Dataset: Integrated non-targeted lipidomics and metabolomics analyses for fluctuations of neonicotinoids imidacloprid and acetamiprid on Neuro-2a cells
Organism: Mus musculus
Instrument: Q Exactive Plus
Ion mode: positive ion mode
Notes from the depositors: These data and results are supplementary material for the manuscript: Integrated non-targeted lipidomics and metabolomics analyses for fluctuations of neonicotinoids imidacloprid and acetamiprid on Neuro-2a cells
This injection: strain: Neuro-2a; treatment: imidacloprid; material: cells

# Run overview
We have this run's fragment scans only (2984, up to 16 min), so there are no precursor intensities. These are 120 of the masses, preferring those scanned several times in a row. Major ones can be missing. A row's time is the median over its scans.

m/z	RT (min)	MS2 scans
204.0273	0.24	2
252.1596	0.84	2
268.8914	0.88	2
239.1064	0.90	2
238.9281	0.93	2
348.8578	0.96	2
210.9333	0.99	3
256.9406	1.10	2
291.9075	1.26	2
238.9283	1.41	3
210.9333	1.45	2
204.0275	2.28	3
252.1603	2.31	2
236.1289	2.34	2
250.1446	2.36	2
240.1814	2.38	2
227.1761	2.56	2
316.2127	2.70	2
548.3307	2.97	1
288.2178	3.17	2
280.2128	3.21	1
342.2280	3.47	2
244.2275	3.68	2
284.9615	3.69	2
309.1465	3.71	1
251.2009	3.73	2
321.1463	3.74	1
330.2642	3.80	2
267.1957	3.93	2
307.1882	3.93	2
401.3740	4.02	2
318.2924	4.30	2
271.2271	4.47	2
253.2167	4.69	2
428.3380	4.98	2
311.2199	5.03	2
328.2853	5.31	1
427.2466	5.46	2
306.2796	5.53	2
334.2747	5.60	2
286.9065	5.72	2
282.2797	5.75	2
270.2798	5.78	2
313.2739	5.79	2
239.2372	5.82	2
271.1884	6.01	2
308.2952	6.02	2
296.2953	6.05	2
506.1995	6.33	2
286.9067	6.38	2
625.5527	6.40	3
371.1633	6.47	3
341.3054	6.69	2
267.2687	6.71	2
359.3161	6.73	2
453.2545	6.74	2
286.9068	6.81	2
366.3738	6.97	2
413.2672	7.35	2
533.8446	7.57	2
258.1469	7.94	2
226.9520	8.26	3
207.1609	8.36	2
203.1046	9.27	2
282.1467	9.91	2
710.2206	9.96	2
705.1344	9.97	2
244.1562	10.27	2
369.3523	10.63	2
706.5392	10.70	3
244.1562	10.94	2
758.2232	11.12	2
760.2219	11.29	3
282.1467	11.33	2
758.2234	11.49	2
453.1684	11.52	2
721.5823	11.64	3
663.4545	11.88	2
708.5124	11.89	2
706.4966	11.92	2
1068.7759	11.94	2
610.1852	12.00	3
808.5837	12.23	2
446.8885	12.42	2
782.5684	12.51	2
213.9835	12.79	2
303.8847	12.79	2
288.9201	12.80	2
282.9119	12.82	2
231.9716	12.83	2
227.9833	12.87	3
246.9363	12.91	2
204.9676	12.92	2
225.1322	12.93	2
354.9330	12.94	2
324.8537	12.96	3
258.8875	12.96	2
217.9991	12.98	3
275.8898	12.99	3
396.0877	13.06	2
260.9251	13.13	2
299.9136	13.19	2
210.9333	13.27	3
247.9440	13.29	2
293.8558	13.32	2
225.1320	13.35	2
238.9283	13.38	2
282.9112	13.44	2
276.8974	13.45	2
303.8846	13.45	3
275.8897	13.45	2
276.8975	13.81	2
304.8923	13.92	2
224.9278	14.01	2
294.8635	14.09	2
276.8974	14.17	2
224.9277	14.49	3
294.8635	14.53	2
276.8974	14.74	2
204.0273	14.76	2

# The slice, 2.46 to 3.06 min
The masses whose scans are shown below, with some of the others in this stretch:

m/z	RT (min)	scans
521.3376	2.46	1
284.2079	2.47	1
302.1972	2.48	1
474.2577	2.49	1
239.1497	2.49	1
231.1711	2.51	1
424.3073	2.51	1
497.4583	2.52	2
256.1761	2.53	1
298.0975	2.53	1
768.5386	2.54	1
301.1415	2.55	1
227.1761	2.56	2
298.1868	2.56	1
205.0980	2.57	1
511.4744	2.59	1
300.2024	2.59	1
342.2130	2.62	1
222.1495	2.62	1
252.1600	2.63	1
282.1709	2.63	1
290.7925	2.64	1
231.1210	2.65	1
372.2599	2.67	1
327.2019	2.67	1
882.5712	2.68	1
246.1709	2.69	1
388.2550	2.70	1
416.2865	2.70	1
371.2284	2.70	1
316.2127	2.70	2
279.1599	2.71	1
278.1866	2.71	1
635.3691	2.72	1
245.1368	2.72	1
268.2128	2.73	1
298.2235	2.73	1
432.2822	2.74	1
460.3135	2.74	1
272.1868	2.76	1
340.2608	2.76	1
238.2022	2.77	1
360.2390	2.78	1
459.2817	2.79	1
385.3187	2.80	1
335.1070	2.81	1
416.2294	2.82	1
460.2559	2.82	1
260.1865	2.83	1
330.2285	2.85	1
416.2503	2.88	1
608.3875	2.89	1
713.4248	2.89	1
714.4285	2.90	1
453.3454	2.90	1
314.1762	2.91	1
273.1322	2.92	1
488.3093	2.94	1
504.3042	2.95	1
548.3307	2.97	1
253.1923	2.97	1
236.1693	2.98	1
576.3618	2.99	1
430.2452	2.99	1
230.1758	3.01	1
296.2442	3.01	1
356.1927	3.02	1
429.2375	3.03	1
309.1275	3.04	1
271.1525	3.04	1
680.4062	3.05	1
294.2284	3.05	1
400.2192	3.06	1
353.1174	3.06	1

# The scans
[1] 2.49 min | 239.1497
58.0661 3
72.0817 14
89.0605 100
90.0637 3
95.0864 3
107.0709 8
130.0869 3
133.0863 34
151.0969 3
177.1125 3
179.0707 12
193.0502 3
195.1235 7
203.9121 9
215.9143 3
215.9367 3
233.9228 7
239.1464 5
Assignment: Assigned product ions: 133.0863 C6H13O3+, 89.0605 C4H9O2+. Tentatively pentaethylene glycol, OCCOCCOCCOCCOCCO or a related isomer (C10H22O6, [M+H]+).
Structure candidates for C10H22O6 [M+H]+, most likely first: pentaethylene glycol, OCCOCCOCCOCCOCCO, p=45% | 2-[2-[1-[2-(2-hydroxyethoxy)ethoxy]ethoxy]ethoxy]ethanol, CC(OCCOCCO)OCCOCCO, p=3% | other, p=52%

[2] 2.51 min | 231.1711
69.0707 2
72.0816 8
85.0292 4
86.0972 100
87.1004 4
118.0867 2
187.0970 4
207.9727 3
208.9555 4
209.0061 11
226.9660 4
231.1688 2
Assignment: Peaks explained: 86.0972 C5H12N+, 85.0292 C4H5O2+, 72.0816 C4H10N+. Tentatively H-Ile-Val-OH, CCC(C)C(N)C(=O)NC(C(=O)O)C(C)C or a related isomer (C11H22N2O3, [M+H]+). Class: Carboxylic acids and derivatives.

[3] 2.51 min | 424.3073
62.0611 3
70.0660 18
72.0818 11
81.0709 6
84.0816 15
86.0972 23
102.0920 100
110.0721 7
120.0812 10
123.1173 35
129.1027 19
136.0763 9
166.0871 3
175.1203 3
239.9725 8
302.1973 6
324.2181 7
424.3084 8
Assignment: Peaks explained: 123.1173 C9H15+, 102.0920 C5H12NO+, 86.0972 C5H12N+, 70.0660 C4H8N+. C24H42NO5+; most likely C24H41NO5 as [M+H]+. No structure assigned.

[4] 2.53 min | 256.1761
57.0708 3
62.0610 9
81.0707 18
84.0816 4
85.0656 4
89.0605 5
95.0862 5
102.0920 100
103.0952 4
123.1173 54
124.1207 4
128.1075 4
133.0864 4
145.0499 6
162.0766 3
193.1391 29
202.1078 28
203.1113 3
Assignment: Elutes with scan 1, and together they fit one molecule, C10H22O6, as [M+H]+ there and [M+NH4]+ here. So this ion is probably C10H26NO6+.

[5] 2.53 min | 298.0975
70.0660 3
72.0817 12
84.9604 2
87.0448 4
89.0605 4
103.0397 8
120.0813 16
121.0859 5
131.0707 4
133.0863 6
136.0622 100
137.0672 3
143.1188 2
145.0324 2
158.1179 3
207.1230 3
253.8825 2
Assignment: Assigned ions: 136.0622 C5H6N5+, 120.0813 C8H10N+. Tentatively 5'-methylthioadenosine, CSCC1OC(n2cnc3c(N)ncnc32)C(O)C1O (C11H15N5O3S, [M+H]+).
Structure candidates for C11H15N5O3S [M+H]+, most likely first: 5'-methylthioadenosine, CSCC1OC(n2cnc3c(N)ncnc32)C(O)C1O, p=64% | CSCC1OCC(O)(n2cnc3c(N)ncnc32)C1O, p=4% | other, p=32%

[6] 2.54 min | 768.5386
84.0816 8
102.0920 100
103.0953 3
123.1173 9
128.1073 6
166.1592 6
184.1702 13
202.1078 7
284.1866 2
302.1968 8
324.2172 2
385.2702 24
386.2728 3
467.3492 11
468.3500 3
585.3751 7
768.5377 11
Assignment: Low-mass fragments fit 166.1592 C11H20N+, 123.1173 C9H15+, 102.0920 C5H12NO+, 84.0816 C5H10N+.

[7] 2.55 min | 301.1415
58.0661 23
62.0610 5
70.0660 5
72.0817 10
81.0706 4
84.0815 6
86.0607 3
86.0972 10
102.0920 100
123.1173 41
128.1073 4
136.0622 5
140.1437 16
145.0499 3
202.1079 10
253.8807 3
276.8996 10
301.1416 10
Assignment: Low-mass fragments fit 140.1437 C9H18N+, 123.1173 C9H15+, 102.0920 C5H12NO+, 72.0817 C4H10N+, 58.0661 C3H8N+.

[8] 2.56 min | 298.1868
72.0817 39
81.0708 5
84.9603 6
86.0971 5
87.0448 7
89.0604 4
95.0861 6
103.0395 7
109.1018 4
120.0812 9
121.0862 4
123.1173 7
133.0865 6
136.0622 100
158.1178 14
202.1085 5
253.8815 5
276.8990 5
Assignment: Low-mass fragments fit 133.0865 C6H13O3+, 95.0861 C7H11+, 87.0448 C4H7O2+, 86.0971 C5H12N+, 72.0817 C4H10N+.

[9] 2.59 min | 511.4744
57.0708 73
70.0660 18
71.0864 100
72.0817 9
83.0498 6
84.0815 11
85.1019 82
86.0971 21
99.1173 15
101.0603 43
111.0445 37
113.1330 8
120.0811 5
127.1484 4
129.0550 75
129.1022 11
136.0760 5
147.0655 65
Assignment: Low-mass fragments fit 129.0550 C6H9O3+, 101.0603 C5H9O2+, 85.1019 C6H13+, 71.0864 C5H11+, 57.0708 C4H9+.

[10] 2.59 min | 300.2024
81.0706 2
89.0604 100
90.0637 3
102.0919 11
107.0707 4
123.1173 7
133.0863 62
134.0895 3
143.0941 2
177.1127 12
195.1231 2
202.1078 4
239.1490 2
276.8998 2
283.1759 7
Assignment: Assigned ions: 283.1759 C12H27O7+, 133.0863 C6H13O3+, 123.1173 C9H15+, 89.0604 C4H9O2+. Likely Hexaethylene glycol, OCCOCCOCCOCCOCCOCCO or a close isomer (C12H26O7, [M+NH4]+).
Structure candidates for C12H26O7 [M+NH4]+, most likely first: Hexaethylene glycol, OCCOCCOCCOCCOCCOCCO, p=48% | other, p=52%

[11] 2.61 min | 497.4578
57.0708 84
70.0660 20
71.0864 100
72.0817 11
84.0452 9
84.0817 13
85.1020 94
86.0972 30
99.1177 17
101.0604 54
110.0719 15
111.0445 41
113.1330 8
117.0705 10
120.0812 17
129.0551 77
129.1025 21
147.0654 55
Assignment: Low-mass fragments fit 129.0551 C6H9O3+, 101.0604 C5H9O2+, 85.1020 C6H13+, 71.0864 C5H11+, 57.0708 C4H9+.

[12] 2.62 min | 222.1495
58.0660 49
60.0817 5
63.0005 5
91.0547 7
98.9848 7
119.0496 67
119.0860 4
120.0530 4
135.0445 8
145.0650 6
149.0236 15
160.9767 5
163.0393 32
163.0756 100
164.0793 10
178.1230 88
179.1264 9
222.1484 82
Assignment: Assigned product ions: 178.1230 C11H16NO+, 163.0756 C10H11O2+, 119.0496 C8H7O+. The ion is C13H20NO2+.

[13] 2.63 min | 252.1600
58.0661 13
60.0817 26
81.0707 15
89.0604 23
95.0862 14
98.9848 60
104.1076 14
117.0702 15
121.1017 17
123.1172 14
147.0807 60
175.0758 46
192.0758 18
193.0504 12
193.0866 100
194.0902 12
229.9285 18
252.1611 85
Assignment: Fragments: 193.0866 C11H13O3+, 175.0758 C11H11O2+, 147.0807 C10H11O+, 60.0817 C3H10N+. The ion is C14H22NO3+.

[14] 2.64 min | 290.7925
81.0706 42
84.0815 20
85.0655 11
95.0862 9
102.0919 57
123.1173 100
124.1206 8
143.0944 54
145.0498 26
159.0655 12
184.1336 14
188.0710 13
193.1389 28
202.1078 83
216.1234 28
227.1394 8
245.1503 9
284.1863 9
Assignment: Low-mass fragments fit 85.0655 C5H9O+, 84.0815 C5H10N+, 81.0706 C6H9+.

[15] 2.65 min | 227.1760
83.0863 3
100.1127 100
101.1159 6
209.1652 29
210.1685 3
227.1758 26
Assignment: Peaks explained: 209.1652 C12H21N2O+, 100.1127 C6H14N+. The ion is C12H23N2O2+.

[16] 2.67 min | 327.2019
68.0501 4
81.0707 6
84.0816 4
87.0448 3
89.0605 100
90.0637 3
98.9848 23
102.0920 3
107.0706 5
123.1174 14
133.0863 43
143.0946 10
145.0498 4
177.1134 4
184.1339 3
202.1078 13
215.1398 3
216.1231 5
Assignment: Assigned product ions: 133.0863 C6H13O3+, 123.1174 C9H15+, 89.0605 C4H9O2+, 81.0707 C6H9+. Best structure, with high confidence: heptaethylene glycol, OCCOCCOCCOCCOCCOCCOCCO (C14H30O8, [M+H]+). Class: Organooxygen compounds.
Structure candidates for C14H30O8 [M+H]+, most likely first: heptaethylene glycol, OCCOCCOCCOCCOCCOCCOCCO, p=94% | other, p=6%

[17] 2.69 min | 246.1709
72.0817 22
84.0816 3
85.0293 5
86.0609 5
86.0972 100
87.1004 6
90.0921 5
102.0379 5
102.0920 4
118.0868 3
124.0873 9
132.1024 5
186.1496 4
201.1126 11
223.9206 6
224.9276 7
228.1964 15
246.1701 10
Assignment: Fragments: 201.1126 C10H17O4+, 86.0972 C5H12N+, 72.0817 C4H10N+. Tentative composition C12H24NO4+. Class: Carboxylic acids and derivatives.

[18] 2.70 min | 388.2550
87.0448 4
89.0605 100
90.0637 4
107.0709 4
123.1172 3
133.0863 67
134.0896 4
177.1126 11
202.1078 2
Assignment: Assigned ions: 177.1126 C8H17O4+, 133.0863 C6H13O3+, 107.0709 C4H11O3+, 89.0605 C4H9O2+. Best structure, with high confidence: Octaethylene glycol, OCCOCCOCCOCCOCCOCCOCCOCCO (C16H34O9, [M+NH4]+). Class: Organooxygen compounds.
Structure candidates for C16H34O9 [M+NH4]+, most likely first: Octaethylene glycol, OCCOCCOCCOCCOCCOCCOCCOCCO, p=91% | other, p=9%

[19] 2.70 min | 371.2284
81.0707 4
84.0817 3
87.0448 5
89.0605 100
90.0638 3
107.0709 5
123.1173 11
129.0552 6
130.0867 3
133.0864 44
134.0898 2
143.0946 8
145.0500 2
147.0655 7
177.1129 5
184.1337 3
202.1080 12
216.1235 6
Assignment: Elutes with scan 18, and the two masses fit one molecule, C16H34O9, as [M+NH4]+ there and [M+H]+ here. Assigned ions: 133.0864 C6H13O3+, 89.0605 C4H9O2+. Likely Octaethylene glycol, OCCOCCOCCOCCOCCOCCOCCOCCO (C16H34O9, [M+H]+). Class: Organooxygen compounds.
Structure candidates for C16H34O9 [M+H]+, most likely first: Octaethylene glycol, OCCOCCOCCOCCOCCOCCOCCOCCO, p=88% | other, p=12%

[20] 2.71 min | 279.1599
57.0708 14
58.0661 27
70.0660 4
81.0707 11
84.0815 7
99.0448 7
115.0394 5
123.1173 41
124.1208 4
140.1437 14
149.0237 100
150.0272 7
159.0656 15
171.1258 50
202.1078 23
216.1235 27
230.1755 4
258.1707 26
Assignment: Fragments: 159.0656 C7H11O4+, 149.0237 C8H5O3+, 123.1173 C9H15+, 57.0708 C4H9+. C16H23O4+; most likely C16H22O4 as [M+H]+. No structure assigned. Class: Benzene and substituted derivatives.
Structure candidates for C16H22O4 [M+H]+, most likely first: Dibutyl phthalate, CCCCOC(=O)c1ccccc1C(=O)OCCCC, p=17% | Diisobutyl phthalate, CC(C)COC(=O)c1ccccc1C(=O)OCC(C)C, p=8% | other, p=75%

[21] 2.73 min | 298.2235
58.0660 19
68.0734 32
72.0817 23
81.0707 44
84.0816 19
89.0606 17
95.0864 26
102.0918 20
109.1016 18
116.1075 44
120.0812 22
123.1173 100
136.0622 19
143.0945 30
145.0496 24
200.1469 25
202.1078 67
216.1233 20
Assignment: Tentative composition C13H32NO6+. This spectrum alone may not be enough to confirm it.

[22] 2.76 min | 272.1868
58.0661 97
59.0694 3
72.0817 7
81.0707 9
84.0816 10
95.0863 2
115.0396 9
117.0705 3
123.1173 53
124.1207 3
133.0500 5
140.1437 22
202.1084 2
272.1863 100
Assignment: Peaks explained: 140.1437 C9H18N+, 123.1173 C9H15+, 84.0816 C5H10N+, 58.0661 C3H8N+. C14H26NO4+; most likely C14H25NO4 as [M+H]+. No structure assigned. Class: Fatty Acyls.
Structure candidates for C14H25NO4 [M+H]+, most likely first: COC(=O)CCC(=O)OC1CC(C)(C)NC(C)(C)C1, p=25% | CC1(C)CC(OC(=O)CCCC(=O)O)CC(C)(C)N1, p=23% | CC(CC(=O)OC1CC(C)(C)NC(C)(C)C1)C(=O)O, p=4% | other, p=48%

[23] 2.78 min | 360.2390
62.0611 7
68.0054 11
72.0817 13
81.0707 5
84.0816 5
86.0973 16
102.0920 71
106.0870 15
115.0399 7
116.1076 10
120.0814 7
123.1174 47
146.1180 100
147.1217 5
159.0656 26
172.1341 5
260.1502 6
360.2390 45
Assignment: Assigned product ions: 146.1180 C7H16NO2+, 123.1174 C9H15+, 102.0920 C5H12NO+. C18H34NO6+; most likely C18H33NO6 as [M+H]+. No structure assigned.
Structure candidates for C18H33NO6 [M+H]+, most likely first: COC(=O)CCC(=O)OC1CC(C)(C)N(OCC(C)(C)O)C(C)(C)C1, p=4% | CC(C)(O)CON1C(C)(C)CC(OC(=O)CCCC(=O)O)CC1(C)C, p=3% | CC1(C)CC(O)CC(C)(C)N1CCOCCOC(=O)CCCC(=O)O (in silico), p=3% | other, p=90%

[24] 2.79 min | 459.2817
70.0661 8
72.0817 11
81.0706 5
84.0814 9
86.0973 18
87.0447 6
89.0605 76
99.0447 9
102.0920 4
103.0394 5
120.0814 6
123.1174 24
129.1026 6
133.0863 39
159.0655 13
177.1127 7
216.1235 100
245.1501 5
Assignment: Formula candidates: C21H39N4O7+, score 0.14. Low-mass fragments fit 123.1174 C9H15+, 99.0447 C5H7O2+, 89.0605 C4H9O2+, 86.0973 C5H12N+, 72.0817 C4H10N+.

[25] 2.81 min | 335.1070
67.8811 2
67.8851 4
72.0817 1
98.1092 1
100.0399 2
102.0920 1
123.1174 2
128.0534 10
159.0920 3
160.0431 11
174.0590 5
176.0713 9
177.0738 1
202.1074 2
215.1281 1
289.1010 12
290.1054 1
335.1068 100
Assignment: Fragments: 289.1010 C15H17N2O2S+, 176.0713 C10H10NO2+, 160.0431 C6H10NO2S+, 128.0534 C6H10NS+. C16H18N2O4S, [M+H]+: Penicillin G or an isomer (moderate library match). CC1(C)SC2C(NC(=O)Cc3ccccc3)C(=O)N2C1C(=O)O. (Carboxylic acids and derivatives)

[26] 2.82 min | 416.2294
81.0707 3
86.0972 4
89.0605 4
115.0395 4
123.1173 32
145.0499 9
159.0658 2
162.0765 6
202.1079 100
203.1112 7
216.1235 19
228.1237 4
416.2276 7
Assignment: Assigned ions: 202.1079 C9H16NO4+, 123.1173 C9H15+. C20H34NO8+; most likely C20H33NO8 as [M+H]+. No structure assigned.
Structure candidates for C20H33NO8 [M+H]+, most likely first: COC(=O)CCC(=O)OC1CC(C)(C)N(CCOC(=O)CCC(=O)O)C(C)(C)C1 (in silico), p=21% | other, p=79%

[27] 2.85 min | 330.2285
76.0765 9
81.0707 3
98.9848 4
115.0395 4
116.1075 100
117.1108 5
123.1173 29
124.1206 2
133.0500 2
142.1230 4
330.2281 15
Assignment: Assigned product ions: 123.1173 C9H15+, 116.1075 C6H14NO+. C17H32NO5+; most likely C17H31NO5 as [M+H]+. No structure assigned.
Structure candidates for C17H31NO5 [M+H]+, most likely first: COCCN1C(C)(C)CC(OC(=O)CCCC(=O)O)CC1(C)C (in silico), p=9% | COCCN1C(C)(C)CC(OC(=O)CCC(=O)OC)CC1(C)C (in silico), p=6% | other, p=85%

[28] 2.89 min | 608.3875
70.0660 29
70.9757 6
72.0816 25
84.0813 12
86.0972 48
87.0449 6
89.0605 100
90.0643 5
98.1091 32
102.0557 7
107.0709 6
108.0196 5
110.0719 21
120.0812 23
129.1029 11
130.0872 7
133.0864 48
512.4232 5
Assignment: Assigned product ions: 133.0864 C6H13O3+, 89.0605 C4H9O2+. The ion is C26H58NO14+.

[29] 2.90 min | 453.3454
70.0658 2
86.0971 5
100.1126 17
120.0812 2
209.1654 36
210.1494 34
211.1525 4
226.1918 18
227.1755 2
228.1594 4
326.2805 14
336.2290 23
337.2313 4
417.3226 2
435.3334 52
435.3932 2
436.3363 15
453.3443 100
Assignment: Assigned ions: 435.3334 C24H43N4O3+, 209.1654 C12H21N2O+. The ion is C24H45N4O4+. Class: Lactams.

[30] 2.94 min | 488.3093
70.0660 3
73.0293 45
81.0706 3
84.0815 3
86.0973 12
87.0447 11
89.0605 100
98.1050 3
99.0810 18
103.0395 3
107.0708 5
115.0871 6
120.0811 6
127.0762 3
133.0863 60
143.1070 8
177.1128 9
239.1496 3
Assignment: Fragment formulas: 133.0863 C6H13O3+, 89.0605 C4H9O2+, 73.0293 C3H5O2+. C21H46NO11+; most likely C21H42O11 as [M+NH4]+. No structure assigned.
Structure candidates for C21H42O11 [M+NH4]+, most likely first: CCOC(=O)CCOCCOCCOCCOCCOCCOCCOCCOCCO, p=6% | OCCOCCOCCOCCOCCOCCOCCOCCOCCOCC1CO1, p=4% | other, p=90%

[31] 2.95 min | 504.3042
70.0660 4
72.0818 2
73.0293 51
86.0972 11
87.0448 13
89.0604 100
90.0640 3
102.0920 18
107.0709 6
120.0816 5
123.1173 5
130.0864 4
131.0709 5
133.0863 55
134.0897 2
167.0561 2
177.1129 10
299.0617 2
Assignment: Fragments: 177.1129 C8H17O4+, 133.0863 C6H13O3+, 107.0709 C4H11O3+, 89.0604 C4H9O2+, 87.0448 C4H7O2+, 73.0293 C3H5O2+. C21H46NO12+; most likely C21H42O12 as [M+NH4]+. No structure assigned. Class: Carboxylic acids and derivatives.

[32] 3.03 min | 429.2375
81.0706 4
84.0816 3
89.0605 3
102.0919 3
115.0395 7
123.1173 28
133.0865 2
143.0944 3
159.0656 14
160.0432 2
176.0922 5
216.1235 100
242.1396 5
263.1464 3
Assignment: Formula candidates: C24H33N2O5+, score 0.08. Low-mass fragments fit 123.1173 C9H15+, 115.0395 C5H7O3+.

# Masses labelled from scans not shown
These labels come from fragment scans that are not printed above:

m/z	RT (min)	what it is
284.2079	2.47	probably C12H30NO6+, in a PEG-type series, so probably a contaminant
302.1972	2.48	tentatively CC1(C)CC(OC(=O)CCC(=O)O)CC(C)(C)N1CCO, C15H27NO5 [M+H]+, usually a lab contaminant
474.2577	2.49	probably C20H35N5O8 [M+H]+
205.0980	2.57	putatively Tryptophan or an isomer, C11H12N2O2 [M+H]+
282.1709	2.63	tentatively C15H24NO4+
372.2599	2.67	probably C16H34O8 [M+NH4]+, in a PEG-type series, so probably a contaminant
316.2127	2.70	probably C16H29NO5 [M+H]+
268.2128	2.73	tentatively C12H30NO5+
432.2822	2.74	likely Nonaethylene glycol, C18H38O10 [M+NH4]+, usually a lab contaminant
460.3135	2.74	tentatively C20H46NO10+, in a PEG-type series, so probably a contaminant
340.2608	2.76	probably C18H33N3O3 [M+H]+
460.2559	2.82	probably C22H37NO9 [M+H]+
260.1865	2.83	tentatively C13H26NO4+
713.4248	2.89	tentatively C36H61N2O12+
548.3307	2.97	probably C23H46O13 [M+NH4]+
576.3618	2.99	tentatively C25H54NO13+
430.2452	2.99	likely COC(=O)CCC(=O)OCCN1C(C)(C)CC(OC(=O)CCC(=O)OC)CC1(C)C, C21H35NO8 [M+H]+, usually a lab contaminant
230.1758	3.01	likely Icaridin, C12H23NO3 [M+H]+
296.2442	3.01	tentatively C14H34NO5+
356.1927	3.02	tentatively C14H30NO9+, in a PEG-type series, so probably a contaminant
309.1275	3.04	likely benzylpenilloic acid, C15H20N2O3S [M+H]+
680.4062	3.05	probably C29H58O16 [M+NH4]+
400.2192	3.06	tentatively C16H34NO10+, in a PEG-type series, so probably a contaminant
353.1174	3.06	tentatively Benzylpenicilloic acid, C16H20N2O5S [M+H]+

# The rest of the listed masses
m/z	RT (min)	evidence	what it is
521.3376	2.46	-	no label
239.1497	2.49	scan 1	tentatively pentaethylene glycol or an isomer, C10H22O6 [M+H]+, usually a lab contaminant
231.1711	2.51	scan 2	tentatively H-Ile-Val-OH or an isomer, C11H22N2O3 [M+H]+
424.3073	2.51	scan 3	probably C24H41NO5 [M+H]+
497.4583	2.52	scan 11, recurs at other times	no label (perhaps background, or a peak's tail)
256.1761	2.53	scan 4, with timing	probably [M+NH4]+ of the molecule that gives 239.1497 (tentatively pentaethylene glycol or an isomer), usually a lab contaminant
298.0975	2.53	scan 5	tentatively 5'-methylthioadenosine, C11H15N5O3S [M+H]+
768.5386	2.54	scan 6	no label
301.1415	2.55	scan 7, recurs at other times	no label (perhaps background, or a peak's tail)
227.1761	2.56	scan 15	C12H23N2O2+
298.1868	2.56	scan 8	no label
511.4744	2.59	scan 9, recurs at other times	no label (perhaps background, or a peak's tail)
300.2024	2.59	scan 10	likely Hexaethylene glycol or an isomer, C12H26O7 [M+NH4]+, usually a lab contaminant
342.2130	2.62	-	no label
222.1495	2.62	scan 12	C13H20NO2+
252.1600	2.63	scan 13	C14H22NO3+
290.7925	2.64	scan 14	no label
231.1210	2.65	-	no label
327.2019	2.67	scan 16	heptaethylene glycol, C14H30O8 [M+H]+, usually a lab contaminant
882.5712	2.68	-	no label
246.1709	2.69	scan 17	tentatively C12H24NO4+
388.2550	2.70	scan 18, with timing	probably [M+NH4]+ of the molecule that gives 371.2284 (likely Octaethylene glycol), usually a lab contaminant
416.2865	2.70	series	likely a PEG-type polymer or detergent, in a series 44.026 Da apart in neutral mass
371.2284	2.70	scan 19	likely Octaethylene glycol, C16H34O9 [M+H]+, usually a lab contaminant
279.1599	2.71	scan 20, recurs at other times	probably C16H22O4 [M+H]+ (perhaps background, or a peak's tail)
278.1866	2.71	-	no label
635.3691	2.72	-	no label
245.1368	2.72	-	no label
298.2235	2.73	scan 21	tentatively C13H32NO6+
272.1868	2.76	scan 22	probably C14H25NO4 [M+H]+
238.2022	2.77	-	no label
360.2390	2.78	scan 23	probably C18H33NO6 [M+H]+
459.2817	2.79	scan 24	no label
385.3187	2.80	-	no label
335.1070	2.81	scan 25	tentatively Penicillin G or an isomer, C16H18N2O4S [M+H]+
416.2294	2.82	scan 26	probably C20H33NO8 [M+H]+
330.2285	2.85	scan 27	probably C17H31NO5 [M+H]+
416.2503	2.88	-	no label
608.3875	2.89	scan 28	C26H58NO14+
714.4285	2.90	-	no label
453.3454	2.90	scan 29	C24H45N4O4+
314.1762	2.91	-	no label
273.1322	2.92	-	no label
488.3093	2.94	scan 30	probably C21H42O11 [M+NH4]+
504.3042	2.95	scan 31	probably C21H42O12 [M+NH4]+
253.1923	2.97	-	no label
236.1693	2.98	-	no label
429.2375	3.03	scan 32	no label
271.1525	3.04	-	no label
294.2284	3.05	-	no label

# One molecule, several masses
- At 2.49 min, 2 masses probably come from one molecule, tentatively pentaethylene glycol or an isomer (C10H22O6), usually a lab contaminant: 239.1497 [M+H]+ and 256.1761 [M+NH4]+.
- At 2.70 min, 2 masses probably come from one molecule, likely Octaethylene glycol (C16H34O9), usually a lab contaminant: 371.2284 [M+H]+ and 388.2550 [M+NH4]+.